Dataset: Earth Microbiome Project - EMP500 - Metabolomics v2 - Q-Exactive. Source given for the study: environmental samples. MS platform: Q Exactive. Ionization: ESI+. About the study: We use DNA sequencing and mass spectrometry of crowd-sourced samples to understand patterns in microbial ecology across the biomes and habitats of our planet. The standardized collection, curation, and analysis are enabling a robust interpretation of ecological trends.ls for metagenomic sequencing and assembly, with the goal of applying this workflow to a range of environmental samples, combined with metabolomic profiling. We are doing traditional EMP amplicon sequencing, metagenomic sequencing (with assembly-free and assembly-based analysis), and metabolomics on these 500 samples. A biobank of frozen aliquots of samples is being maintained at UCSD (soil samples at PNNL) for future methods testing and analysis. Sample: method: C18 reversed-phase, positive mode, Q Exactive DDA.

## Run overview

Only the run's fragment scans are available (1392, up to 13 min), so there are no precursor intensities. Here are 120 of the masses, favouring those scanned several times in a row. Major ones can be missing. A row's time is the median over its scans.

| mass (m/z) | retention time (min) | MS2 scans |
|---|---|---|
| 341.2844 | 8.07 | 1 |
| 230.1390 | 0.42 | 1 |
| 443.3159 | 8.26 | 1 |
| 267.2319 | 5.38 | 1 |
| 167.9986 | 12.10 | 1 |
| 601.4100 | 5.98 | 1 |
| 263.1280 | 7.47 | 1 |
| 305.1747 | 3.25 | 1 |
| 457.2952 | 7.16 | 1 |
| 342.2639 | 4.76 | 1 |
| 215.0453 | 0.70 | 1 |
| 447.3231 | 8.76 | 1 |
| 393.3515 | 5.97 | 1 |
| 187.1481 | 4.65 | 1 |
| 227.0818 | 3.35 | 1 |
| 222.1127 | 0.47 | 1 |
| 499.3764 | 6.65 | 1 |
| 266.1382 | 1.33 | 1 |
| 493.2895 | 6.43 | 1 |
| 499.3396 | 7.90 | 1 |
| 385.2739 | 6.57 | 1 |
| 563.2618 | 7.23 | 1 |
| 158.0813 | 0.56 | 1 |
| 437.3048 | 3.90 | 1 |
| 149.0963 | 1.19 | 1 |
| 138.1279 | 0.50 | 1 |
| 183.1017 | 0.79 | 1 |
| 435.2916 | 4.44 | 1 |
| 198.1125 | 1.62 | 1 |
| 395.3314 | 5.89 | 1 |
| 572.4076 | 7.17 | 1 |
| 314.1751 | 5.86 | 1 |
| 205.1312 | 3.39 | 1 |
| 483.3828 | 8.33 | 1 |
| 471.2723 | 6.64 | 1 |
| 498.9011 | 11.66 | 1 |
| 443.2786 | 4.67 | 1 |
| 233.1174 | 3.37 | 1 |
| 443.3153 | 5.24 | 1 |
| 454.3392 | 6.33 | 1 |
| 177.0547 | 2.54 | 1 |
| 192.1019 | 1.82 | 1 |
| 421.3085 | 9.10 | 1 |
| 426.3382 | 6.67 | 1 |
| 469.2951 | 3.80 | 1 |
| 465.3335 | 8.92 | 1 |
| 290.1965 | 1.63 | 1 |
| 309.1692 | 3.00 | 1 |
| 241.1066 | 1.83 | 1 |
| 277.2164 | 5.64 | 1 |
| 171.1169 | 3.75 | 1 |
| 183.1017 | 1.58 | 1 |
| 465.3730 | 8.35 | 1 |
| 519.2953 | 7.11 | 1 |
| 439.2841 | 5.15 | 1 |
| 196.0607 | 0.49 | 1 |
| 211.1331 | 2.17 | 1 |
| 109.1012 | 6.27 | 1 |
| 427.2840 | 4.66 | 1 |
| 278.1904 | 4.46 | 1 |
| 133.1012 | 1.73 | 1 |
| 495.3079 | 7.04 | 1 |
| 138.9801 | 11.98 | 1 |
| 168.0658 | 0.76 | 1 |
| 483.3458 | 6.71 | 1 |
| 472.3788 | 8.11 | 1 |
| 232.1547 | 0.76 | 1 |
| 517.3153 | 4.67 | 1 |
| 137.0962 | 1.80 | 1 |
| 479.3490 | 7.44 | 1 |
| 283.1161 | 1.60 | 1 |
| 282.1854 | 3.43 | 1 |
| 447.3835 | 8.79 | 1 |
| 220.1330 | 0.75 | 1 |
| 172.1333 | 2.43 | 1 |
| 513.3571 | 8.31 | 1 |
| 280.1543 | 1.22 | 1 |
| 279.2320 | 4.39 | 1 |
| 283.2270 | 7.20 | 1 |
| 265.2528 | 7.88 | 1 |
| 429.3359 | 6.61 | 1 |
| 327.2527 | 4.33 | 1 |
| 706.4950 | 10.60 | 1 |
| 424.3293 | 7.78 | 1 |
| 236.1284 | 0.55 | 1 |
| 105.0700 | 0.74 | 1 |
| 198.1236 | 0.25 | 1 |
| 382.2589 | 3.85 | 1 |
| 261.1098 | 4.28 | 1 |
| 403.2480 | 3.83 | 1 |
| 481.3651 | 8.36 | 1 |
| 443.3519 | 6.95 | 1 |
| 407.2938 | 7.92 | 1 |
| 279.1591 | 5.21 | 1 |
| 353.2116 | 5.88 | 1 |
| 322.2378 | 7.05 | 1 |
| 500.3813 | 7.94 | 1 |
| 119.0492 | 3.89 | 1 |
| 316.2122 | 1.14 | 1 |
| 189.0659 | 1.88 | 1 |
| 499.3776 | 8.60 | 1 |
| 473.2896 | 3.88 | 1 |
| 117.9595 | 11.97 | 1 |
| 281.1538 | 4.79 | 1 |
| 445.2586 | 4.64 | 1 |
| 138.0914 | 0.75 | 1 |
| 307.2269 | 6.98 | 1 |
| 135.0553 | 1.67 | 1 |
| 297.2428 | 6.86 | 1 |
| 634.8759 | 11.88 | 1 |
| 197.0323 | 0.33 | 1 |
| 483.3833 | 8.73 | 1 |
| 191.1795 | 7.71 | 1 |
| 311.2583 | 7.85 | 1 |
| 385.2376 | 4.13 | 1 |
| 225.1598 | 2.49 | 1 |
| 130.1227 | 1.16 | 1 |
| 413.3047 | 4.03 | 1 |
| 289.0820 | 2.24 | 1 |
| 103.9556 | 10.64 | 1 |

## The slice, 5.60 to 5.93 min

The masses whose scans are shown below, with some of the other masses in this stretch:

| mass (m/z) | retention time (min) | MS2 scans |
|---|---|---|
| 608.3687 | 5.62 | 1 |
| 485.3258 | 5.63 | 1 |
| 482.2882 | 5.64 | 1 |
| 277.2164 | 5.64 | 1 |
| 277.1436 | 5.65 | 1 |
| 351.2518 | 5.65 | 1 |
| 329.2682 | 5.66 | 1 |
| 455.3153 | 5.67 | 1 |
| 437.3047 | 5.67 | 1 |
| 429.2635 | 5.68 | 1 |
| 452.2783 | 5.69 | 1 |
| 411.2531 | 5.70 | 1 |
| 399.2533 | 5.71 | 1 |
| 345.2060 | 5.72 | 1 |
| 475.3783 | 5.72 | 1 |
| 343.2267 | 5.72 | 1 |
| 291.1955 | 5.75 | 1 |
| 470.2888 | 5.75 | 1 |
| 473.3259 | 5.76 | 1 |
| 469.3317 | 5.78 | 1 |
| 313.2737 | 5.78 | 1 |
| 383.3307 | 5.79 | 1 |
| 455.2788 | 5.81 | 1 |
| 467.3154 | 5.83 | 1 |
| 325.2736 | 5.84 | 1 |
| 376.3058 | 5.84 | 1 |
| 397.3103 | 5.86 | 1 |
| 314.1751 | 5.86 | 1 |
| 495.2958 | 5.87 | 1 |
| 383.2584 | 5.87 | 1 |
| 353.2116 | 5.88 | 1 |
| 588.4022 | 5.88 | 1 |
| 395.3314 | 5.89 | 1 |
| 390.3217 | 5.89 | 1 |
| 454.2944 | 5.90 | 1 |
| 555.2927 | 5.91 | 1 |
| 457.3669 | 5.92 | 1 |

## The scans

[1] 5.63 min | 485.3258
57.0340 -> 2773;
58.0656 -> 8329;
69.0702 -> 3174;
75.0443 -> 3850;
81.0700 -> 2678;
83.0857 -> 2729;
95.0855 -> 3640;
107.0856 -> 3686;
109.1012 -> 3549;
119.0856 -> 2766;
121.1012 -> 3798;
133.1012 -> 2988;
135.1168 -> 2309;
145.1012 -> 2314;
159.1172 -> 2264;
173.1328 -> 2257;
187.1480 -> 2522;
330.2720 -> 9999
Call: Tentative composition C30H45O5+.
Peak assignments: 57.0340 C3H5O+ | 69.0702 C5H9+ | 75.0443 C3H7O2+ | 81.0700 C6H9+ | 83.0857 C6H11+ | 95.0855 C7H11+ | 107.0856 C8H11+ | 109.1012 C8H13+ | 119.0856 C9H11+

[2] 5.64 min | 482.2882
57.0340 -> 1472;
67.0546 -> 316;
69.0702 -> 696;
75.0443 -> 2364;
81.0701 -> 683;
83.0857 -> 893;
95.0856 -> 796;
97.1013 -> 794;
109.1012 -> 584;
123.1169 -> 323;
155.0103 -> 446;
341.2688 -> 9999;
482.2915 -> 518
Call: Ion formula C22H45NO8P+; adduct and structure open. Class: Glycerophospholipids.
Peak assignments: 57.0340 C3H5O+ | 69.0702 C5H9+ | 75.0443 C3H7O2+ | 81.0701 C6H9+ | 83.0857 C6H11+ | 95.0856 C7H11+ | 97.1013 C7H13+ | 109.1012 C8H13+ | 155.0103 C3H8O5P+ | 341.2688 C20H37O4+ | 482.2915 C22H45NO8P+ precursor

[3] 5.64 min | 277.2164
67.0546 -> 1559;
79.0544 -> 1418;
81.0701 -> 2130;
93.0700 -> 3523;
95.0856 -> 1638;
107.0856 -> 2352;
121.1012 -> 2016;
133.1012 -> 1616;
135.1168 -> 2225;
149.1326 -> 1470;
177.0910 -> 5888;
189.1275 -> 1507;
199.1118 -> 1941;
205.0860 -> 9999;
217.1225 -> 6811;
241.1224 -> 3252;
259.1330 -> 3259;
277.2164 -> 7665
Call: Ion formula C18H29O2+; adduct and structure open.
Peak assignments: 67.0546 C5H7+ | 79.0544 C6H7+ | 81.0701 C6H9+ | 93.0700 C7H9+ | 95.0856 C7H11+ | 107.0856 C8H11+ | 177.0910 C11H13O2+ | 189.1275 C13H17O+ loss of C5H12O | 277.2164 C18H29O2+ precursor

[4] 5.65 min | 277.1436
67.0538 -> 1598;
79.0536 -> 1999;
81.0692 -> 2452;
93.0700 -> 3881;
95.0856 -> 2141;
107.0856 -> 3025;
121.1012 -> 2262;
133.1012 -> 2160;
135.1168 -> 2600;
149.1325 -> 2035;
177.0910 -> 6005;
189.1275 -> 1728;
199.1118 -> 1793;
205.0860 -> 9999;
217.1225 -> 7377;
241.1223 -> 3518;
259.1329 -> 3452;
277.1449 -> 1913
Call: Ion formula C16H21O4+; adduct and structure open.
Peak assignments: 67.0538 C5H7+ | 79.0536 C6H7+ | 81.0692 C6H9+ | 93.0700 C7H9+ | 95.0856 C7H11+ | 107.0856 C8H11+ | 177.0910 C11H13O2+ | 189.1275 C13H17O+ loss of C3H4O3 | 199.1118 C14H15O+ loss of C2H6O3 | 205.0860 C12H13O3+ loss of C4H8O | 217.1225 C14H17O2+ loss of C2H4O2 | 241.1223 C16H17O2+ loss of 2 H2O | 259.1329 C16H19O3+ loss of H2O | 277.1449 C16H21O4+ precursor

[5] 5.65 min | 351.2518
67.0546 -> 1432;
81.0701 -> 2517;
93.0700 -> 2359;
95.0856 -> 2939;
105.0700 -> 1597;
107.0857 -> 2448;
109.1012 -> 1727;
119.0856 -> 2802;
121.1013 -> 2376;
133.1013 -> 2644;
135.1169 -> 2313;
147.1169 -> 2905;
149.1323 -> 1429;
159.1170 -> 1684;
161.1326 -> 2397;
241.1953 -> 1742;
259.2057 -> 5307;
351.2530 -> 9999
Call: Likely formula C21H34O4 ([M+H]+, ion C21H35O4+).
Peak assignments: 67.0546 C5H7+ | 81.0701 C6H9+ | 93.0700 C7H9+ | 95.0856 C7H11+ | 105.0700 C8H9+ | 107.0857 C8H11+ | 109.1012 C8H13+ | 119.0856 C9H11+ | 241.1953 C18H25+ | 259.2057 C18H27O+ loss of C3H8O3 | 351.2530 C21H35O4+ precursor

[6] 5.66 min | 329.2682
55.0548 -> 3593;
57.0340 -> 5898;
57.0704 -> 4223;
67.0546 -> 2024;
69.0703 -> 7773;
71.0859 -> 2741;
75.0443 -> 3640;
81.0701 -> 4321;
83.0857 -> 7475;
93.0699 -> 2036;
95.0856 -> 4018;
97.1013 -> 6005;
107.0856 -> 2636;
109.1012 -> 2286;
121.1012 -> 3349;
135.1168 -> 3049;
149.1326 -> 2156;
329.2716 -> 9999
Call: Lipid MG 16:1 (C19H36O4, [M+H]+), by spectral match. Double-bond position and branching are not determined. (monoacylglycerol).
Peak assignments: 55.0548 C4H7+ | 57.0340 C3H5O+ | 57.0704 C4H9+ | 67.0546 C5H7+ | 69.0703 C5H9+ | 71.0859 C5H11+ | 81.0701 C6H9+ | 83.0857 C6H11+ | 93.0699 C7H9+ | 95.0856 C7H11+ | 97.1013 C7H13+ | 107.0856 C8H11+ | 109.1012 C8H13+ | 329.2716 C19H37O4+ precursor

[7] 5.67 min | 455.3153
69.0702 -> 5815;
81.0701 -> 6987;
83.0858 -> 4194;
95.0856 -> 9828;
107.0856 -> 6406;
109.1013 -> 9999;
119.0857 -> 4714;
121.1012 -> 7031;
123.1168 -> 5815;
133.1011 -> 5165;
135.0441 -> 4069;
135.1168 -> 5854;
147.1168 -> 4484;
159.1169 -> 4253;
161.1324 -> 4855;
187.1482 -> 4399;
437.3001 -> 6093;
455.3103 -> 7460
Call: Level 3: related to the [M+H-H2O]+ ion of enoxolone, CC1(C(=O)O)CCC2(C)CCC3(C)C(=CC(=O)C4C5(C)CCC(O)C(C)(C)C5CCC43C)C2C1, with +O -CH2 (+1.9793 Da). Ion formula C29H43O4+. The link is tentative.
Peak assignments: 69.0702 C5H9+ | 81.0701 C6H9+ | 83.0858 C6H11+ | 95.0856 C7H11+ | 107.0856 C8H11+ | 109.1013 C8H13+ | 119.0857 C9H11+

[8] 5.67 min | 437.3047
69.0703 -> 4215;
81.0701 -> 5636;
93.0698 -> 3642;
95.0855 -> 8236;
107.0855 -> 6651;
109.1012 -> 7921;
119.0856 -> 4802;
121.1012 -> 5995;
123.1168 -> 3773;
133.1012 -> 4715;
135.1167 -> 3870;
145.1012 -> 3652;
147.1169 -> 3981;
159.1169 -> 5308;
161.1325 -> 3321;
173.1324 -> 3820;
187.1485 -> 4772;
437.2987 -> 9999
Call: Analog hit: enoxolone | CC1(C(=O)O)CCC2(C)CCC3(C)C(=CC(=O)C4C5(C)CCC(O)C(C)(C)C5CCC43C)C2C1 | [M+H-H2O]+ | delta -16.0313 | -CH4. Ion formula C29H41O3+. The scaffold is a hypothesis.
Peak assignments: 69.0703 C5H9+ | 81.0701 C6H9+ | 93.0698 C7H9+ | 95.0855 C7H11+ | 107.0855 C8H11+ | 109.1012 C8H13+ | 119.0856 C9H11+

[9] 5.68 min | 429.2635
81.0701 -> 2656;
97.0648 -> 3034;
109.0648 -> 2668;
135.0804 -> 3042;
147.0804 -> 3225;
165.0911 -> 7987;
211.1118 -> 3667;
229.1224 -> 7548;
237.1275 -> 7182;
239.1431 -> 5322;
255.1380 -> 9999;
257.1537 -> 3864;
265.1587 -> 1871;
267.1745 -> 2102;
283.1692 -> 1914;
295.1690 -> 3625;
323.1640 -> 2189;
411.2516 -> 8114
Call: Ion formula C26H37O5+; adduct and structure open.
Peak assignments: 81.0701 C6H9+ | 97.0648 C6H9O+ | 109.0648 C7H9O+ | 135.0804 C9H11O+ | 147.0804 C10H11O+ | 165.0911 C10H13O2+ | 211.1118 C15H15O+ | 229.1224 C15H17O2+ | 237.1275 C17H17O+ | 239.1431 C17H19O+ | 255.1380 C17H19O2+ | 257.1537 C17H21O2+ | 265.1587 C19H21O+ | 267.1745 C19H23O+ | 283.1692 C19H23O2+ | 295.1690 C20H23O2+

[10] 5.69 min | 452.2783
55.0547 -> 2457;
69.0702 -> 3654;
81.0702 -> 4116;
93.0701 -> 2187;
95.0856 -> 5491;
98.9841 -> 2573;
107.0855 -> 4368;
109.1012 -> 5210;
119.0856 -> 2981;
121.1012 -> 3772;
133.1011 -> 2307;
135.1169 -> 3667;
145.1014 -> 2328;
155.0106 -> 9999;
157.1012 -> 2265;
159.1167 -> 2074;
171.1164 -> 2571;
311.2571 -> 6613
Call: Level 3: LPE 16:1 | C21H42NO7P | [M+H]+.
Peak assignments: 55.0547 C4H7+ | 69.0702 C5H9+ | 81.0702 C6H9+ | 93.0701 C7H9+ | 95.0856 C7H11+ | 98.9841 H4O4P+ | 107.0855 C8H11+ | 109.1012 C8H13+ | 119.0856 C9H11+ | 155.0106 C3H8O5P+

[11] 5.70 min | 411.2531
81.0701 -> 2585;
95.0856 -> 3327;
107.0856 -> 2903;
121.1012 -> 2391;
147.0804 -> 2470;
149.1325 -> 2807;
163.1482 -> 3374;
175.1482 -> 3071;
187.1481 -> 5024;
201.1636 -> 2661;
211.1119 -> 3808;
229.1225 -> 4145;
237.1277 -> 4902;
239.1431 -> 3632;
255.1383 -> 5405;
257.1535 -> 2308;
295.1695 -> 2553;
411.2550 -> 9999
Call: Tentative composition C26H35O4+.
Peak assignments: 81.0701 C6H9+ | 95.0856 C7H11+ | 107.0856 C8H11+ | 147.0804 C10H11O+ | 163.1482 C12H19+ | 201.1636 C15H21+ | 211.1119 C15H15O+ | 229.1225 C15H17O2+ | 237.1277 C17H17O+ | 239.1431 C17H19O+ | 255.1383 C17H19O2+ | 257.1535 C17H21O2+ | 295.1695 C20H23O2+ | 411.2550 C26H35O4+ precursor

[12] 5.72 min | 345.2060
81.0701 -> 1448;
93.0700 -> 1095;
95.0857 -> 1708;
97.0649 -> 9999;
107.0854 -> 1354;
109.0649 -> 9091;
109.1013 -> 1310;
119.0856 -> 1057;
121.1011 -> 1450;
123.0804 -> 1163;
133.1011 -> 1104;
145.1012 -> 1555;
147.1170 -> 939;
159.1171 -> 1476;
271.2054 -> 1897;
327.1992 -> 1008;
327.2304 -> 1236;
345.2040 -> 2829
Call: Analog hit: testosterone acetate | CC(=O)OC1CCC2C3CCC4=CC(=O)CCC4(C)C3CCC12C | [M+H]+ | delta +13.9793 | +O -H2. Likely C21H28O4, observed as [M+H]+. The formula is firmer than the structure.
Peak assignments: 81.0701 C6H9+ | 93.0700 C7H9+ | 95.0857 C7H11+ | 97.0649 C6H9O+ | 107.0854 C8H11+ | 109.0649 C7H9O+ | 119.0856 C9H11+ | 123.0804 C8H11O+ | 271.2054 C19H27O+ loss of C2H2O3 | 345.2040 C21H29O4+ precursor

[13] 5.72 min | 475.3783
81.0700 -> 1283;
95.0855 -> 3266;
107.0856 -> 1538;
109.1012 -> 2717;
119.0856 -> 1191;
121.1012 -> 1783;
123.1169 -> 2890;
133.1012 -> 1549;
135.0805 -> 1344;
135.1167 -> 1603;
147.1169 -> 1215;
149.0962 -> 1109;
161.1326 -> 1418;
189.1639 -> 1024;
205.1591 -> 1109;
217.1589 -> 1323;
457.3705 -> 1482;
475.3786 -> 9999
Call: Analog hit: Protopanaxatriol | CC(C)=CCCC(C)(O)C1CCC2(C)C1C(O)CC1C3(C)CCC(O)C(C)(C)C3C(O)CC12C | [M+H-2H2O]+ | delta +34.0055 | +H2O2. Ion formula C30H51O4+. Reads as two hydroxyls across a double bond. Treat the relationship as a lead only.
Peak assignments: 81.0700 C6H9+ | 95.0855 C7H11+ | 107.0856 C8H11+ | 109.1012 C8H13+ | 119.0856 C9H11+ | 189.1639 C14H21+ | 205.1591 C14H21O+ | 475.3786 C30H51O4+ precursor

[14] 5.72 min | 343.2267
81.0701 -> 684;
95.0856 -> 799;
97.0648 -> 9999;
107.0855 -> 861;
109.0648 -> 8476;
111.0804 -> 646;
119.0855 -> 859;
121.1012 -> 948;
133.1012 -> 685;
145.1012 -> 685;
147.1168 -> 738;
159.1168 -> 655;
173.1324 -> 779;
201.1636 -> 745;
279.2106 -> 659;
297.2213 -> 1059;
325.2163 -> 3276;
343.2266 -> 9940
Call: Ion formula C22H31O3+; adduct and structure open. Class: Steroids and steroid derivatives.
Peak assignments: 81.0701 C6H9+ | 95.0856 C7H11+ | 97.0648 C6H9O+ | 107.0855 C8H11+ | 109.0648 C7H9O+ | 111.0804 C7H11O+ | 119.0855 C9H11+ | 201.1636 C15H21+ | 279.2106 C21H27+ loss of CH2O2 + H2O | 297.2213 C21H29O+ loss of CH2O2 | 325.2163 C22H29O2+ loss of H2O | 343.2266 C22H31O3+ precursor

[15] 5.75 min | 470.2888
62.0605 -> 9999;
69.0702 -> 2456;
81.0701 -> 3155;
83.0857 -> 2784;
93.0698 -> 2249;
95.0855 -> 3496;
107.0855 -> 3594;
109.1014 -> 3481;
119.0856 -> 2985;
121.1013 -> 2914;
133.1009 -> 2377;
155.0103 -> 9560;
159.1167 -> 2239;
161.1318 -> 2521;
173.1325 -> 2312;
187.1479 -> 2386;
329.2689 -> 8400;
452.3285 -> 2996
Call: Tentative composition C28H40NO5+. Another ion of the same compound would help confirm this.
Peak assignments: 62.0605 C2H8NO+ | 69.0702 C5H9+ | 81.0701 C6H9+ | 83.0857 C6H11+ | 93.0698 C7H9+ | 95.0855 C7H11+ | 107.0855 C8H11+ | 109.1014 C8H13+ | 119.0856 C9H11+

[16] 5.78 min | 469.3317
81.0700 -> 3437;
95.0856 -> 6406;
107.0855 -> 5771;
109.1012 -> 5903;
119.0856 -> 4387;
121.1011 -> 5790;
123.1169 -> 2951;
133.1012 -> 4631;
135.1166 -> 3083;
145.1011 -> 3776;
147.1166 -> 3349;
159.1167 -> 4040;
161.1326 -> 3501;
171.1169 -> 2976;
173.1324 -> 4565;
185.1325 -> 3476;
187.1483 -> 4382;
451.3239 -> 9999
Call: Likely formula C30H44O4 ([M+H]+, ion C30H45O4+). Class: Prenol lipids.
Peak assignments: 81.0700 C6H9+ | 95.0856 C7H11+ | 107.0855 C8H11+ | 109.1012 C8H13+ | 119.0856 C9H11+ | 185.1325 C14H17+

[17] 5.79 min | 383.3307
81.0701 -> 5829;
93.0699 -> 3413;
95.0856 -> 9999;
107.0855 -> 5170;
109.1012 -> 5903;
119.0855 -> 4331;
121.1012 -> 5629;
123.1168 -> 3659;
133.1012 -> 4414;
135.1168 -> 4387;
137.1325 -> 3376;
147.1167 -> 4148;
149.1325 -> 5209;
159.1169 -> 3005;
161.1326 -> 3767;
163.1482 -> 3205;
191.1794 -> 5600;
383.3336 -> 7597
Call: Neutral formula C27H44O2 ([M+H-H2O]+); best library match 24-oxocholesterol (LMST01010133), SMILES CC(C)C(=O)CCC(C)C1CCC2C3CC=C4CC(O)CCC4(C)C3CCC12C. Belongs to Steroids and steroid derivatives.
Peak assignments: 81.0701 C6H9+ | 93.0699 C7H9+ | 95.0856 C7H11+ | 107.0855 C8H11+ | 109.1012 C8H13+ | 119.0855 C9H11+ | 137.1325 C10H17+ | 163.1482 C12H19+ | 383.3336 C27H43O+ precursor

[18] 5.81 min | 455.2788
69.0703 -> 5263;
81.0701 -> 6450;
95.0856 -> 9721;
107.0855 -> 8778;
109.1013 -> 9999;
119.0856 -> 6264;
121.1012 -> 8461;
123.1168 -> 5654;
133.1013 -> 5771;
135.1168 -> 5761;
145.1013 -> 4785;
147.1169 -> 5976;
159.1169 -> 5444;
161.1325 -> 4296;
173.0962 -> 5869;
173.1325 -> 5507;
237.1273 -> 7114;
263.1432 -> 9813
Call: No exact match. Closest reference: 5-[5-(acetyloxymethyl)-1,2,4a-trimethyl-7-oxo-3,4,8,8a-tetrahydro-2H-naphthalen-1-yl]-3-methylpentanoic acid, CC(=O)OCC1=CC(=O)CC2C1(C)CCC(C)C2(C)CCC(C)CC(=O)O ([M+H]+ 379.2479), shifted by +76.0313 (+C6H4). That gives C28H38O5 ([M+H]+). The formula is firmer than the structure.
Peak assignments: 69.0703 C5H9+ | 81.0701 C6H9+ | 95.0856 C7H11+ | 107.0855 C8H11+ | 109.1013 C8H13+ | 119.0856 C9H11+ | 173.0962 C12H13O+ | 237.1273 C17H17O+

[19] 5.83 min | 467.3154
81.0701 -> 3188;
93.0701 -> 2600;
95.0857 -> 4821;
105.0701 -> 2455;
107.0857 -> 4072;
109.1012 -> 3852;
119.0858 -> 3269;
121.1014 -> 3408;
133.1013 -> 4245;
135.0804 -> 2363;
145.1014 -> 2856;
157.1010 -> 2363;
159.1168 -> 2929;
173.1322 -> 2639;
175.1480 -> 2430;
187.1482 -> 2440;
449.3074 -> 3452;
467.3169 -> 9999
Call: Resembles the [M+H]+ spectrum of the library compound (CC1(C(=O)O)CCC2(C)CCC3(C)C(=C2C1)CC(=O)C1C2(C)CCC(=O)C(C)(C)C2CCC13C, m/z 469.3312); the precursor differs by -H2. That gives C30H42O4 ([M+H]+). Most simply two fewer hydrogens (one more ring or double bond), position undetermined. The scaffold is a hypothesis.
Peak assignments: 81.0701 C6H9+ | 93.0701 C7H9+ | 95.0857 C7H11+ | 105.0701 C8H9+ | 107.0857 C8H11+ | 109.1012 C8H13+ | 119.0858 C9H11+ | 135.0804 C9H11O+ | 467.3169 C30H43O4+ precursor

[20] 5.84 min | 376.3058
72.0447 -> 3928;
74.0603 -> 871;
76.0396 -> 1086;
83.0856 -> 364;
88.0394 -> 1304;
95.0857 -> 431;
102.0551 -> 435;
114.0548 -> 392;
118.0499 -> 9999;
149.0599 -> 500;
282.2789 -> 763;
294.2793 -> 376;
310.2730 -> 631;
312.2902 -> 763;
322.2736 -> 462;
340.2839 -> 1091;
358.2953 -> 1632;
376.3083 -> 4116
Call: Likely formula C20H41NO5 ([M+H]+, ion C20H42NO5+). Class: Carboxylic acids and derivatives.
Peak assignments: 72.0447 C3H6NO+ | 74.0603 C3H8NO+ | 76.0396 C2H6NO2+ | 88.0394 C3H6NO2+ | 95.0857 C7H11+ | 102.0551 C4H8NO2+ | 118.0499 C4H8NO3+ | 149.0599 C9H9O2+ | 282.2789 C18H36NO+ loss of C2H6O4 | 312.2902 C19H38NO2+ loss of CH2O2 + H2O | 322.2736 C20H36NO2+ loss of 3 H2O | 340.2839 C20H38NO3+ loss of 2 H2O | 358.2953 C20H40NO4+ loss of H2O | 376.3083 C20H42NO5+ precursor
Ranked candidates for C20H41NO5 [M+H]+: CCCCCCCCCCCCCCC(O)C(O)C(CO)NCC(=O)O (in silico) (19%) | something else (81%)

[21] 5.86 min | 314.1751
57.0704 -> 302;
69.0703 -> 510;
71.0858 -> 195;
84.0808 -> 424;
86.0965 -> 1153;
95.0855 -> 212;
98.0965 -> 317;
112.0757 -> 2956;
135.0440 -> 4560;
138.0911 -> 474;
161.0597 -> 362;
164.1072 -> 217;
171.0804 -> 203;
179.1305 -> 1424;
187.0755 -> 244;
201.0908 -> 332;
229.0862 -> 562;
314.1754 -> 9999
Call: Ion formula C19H24NO3+; adduct and structure open. Class: Benzodioxoles.
Peak assignments: 57.0704 C4H9+ | 69.0703 C5H9+ | 71.0858 C5H11+ | 84.0808 C5H10N+ | 86.0965 C5H12N+ | 95.0855 C7H11+ | 98.0965 C6H12N+ | 112.0757 C6H10NO+ | 135.0440 C8H7O2+ | 138.0911 C8H12NO+ | 161.0597 C10H9O2+ | 164.1072 C10H14NO+ | 171.0804 C12H11O+ | 179.1305 C11H17NO+• | 187.0755 C12H11O2+ | 201.0908 C13H13O2+ | 229.0862 C14H13O3+ loss of C5H11N | 314.1754 C19H24NO3+ precursor

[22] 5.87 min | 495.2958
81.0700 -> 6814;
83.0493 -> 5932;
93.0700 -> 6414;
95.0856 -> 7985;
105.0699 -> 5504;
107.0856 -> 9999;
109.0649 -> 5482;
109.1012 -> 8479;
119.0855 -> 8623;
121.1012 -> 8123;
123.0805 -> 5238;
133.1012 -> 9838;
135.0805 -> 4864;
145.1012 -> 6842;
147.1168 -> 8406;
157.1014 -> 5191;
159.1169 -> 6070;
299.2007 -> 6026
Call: Tentative composition C27H43O8+.
Peak assignments: 81.0700 C6H9+ | 83.0493 C5H7O+ | 93.0700 C7H9+ | 95.0856 C7H11+ | 105.0699 C8H9+ | 107.0856 C8H11+ | 109.0649 C7H9O+ | 109.1012 C8H13+ | 119.0855 C9H11+ | 123.0805 C8H11O+ | 135.0805 C9H11O+ | 299.2007 C20H27O2+

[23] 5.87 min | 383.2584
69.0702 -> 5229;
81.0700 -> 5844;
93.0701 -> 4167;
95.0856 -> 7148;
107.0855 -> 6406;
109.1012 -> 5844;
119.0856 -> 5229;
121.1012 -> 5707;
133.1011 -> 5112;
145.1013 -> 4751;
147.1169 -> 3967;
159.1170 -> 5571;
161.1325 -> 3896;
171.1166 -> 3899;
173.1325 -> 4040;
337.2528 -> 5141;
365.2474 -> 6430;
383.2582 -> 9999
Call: Tentative composition C25H35O3+.
Peak assignments: 69.0702 C5H9+ | 81.0700 C6H9+ | 93.0701 C7H9+ | 95.0856 C7H11+ | 107.0855 C8H11+ | 109.1012 C8H13+ | 119.0856 C9H11+ | 337.2528 C24H33O+ loss of CH2O2 | 365.2474 C25H33O2+ loss of H2O | 383.2582 C25H35O3+ precursor

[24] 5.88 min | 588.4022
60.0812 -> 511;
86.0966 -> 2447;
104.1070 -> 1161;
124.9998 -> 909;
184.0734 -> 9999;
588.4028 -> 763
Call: LPC 23:3, C31H58NO7P, [M+H]+; lysophosphatidylcholine by its class-specific fragments.
Peak assignments: 60.0812 C3H10N+ | 86.0966 C5H12N+ | 104.1070 C5H14NO+ | 124.9998 C2H6O4P+ | 184.0734 C5H15NO4P+ | 588.4028 C31H59NO7P+ precursor

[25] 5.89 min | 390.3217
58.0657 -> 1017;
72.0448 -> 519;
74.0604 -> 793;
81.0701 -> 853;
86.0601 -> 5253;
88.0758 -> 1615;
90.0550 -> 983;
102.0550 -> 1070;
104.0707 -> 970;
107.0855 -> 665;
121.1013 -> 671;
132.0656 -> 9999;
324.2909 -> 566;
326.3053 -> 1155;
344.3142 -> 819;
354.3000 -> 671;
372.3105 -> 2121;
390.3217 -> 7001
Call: Likely formula C21H43NO5 ([M+H]+, ion C21H44NO5+).
Peak assignments: 58.0657 C3H8N+ | 72.0448 C3H6NO+ | 74.0604 C3H8NO+ | 81.0701 C6H9+ | 86.0601 C4H8NO+ | 88.0758 C4H10NO+ | 90.0550 C3H8NO2+ | 102.0550 C4H8NO2+ | 104.0707 C4H10NO2+ | 107.0855 C8H11+ | 132.0656 C5H10NO3+ | 324.2909 C20H38NO2+ | 326.3053 C20H40NO2+ loss of CH2O2 + H2O | 354.3000 C21H40NO3+ loss of 2 H2O | 372.3105 C21H42NO4+ loss of H2O | 390.3217 C21H44NO5+ precursor
Ranked candidates for C21H43NO5 [M+H]+: CCCCCCCCCCCCCCC(O)C(O)C(CO)NC(C)C(=O)O (in silico) (18%) | something else (82%)

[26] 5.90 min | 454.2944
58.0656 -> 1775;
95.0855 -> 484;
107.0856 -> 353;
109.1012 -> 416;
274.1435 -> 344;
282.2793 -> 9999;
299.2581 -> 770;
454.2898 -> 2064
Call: Likely formula C21H44NO7P ([M+H]+, ion C21H45NO7P+). Class: Glycerophospholipids.
Peak assignments: 58.0656 C3H8N+ | 95.0855 C7H11+ | 109.1012 C8H13+ | 282.2793 C18H36NO+ | 299.2581 C18H35O3+ | 454.2898 C21H45NO7P+ precursor
Ranked candidates for C21H44NO7P [M+H]+: GPNAE 16:0, CCCCCCCCCCCCCCCC(=O)NCCOP(=O)(O)OCC(O)CO (19%) | something else (81%)

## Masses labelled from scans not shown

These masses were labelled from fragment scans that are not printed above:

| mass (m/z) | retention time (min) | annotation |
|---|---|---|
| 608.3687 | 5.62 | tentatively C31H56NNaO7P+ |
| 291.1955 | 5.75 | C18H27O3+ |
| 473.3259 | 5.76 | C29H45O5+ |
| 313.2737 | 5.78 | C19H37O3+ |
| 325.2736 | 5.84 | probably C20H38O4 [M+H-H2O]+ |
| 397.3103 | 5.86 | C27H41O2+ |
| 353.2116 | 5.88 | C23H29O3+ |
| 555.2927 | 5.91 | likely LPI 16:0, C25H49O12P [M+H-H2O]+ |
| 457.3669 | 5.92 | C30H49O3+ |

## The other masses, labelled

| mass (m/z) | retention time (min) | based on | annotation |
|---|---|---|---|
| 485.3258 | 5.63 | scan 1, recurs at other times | tentatively C30H45O5+ (perhaps background, or a peak's tail) |
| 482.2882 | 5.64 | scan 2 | C22H45NO8P+ |
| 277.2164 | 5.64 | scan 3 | C18H29O2+ |
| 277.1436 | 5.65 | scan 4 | C16H21O4+ |
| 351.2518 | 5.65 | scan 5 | probably C21H34O4 [M+H]+ |
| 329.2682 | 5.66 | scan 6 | putatively MG 16:1, C19H36O4 [M+H]+ |
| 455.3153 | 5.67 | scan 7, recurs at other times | C29H43O4+ (perhaps background, or a peak's tail) |
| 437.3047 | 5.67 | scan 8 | C29H41O3+ |
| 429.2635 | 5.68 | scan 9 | C26H37O5+ |
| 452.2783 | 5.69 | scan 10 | LPE 16:1, C21H42NO7P [M+H]+ |
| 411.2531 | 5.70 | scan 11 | tentatively C26H35O4+ |
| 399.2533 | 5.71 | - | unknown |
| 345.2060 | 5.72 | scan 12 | probably C21H28O4 [M+H]+ |
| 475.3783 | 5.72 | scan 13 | C30H51O4+ |
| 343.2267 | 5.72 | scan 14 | C22H31O3+ |
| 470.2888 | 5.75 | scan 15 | tentatively C28H40NO5+ |
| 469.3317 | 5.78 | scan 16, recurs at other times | probably C30H44O4 [M+H]+ (perhaps background, or a peak's tail) |
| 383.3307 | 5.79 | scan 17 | putatively 24-oxocholesterol (LMST01010133), C27H44O2 [M+H-H2O]+ |
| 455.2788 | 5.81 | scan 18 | probably C28H38O5 [M+H]+ |
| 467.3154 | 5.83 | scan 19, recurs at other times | probably C30H42O4 [M+H]+ (perhaps background, or a peak's tail) |
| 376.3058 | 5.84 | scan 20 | probably C20H41NO5 [M+H]+ |
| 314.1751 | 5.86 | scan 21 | C19H24NO3+ |
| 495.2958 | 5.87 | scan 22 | tentatively C27H43O8+ |
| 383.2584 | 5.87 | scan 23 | tentatively C25H35O3+ |
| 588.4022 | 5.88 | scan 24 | LPC 23:3, C31H58NO7P [M+H]+ |
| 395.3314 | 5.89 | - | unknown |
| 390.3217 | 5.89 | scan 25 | probably C21H43NO5 [M+H]+ |
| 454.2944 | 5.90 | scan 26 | probably C21H44NO7P [M+H]+ |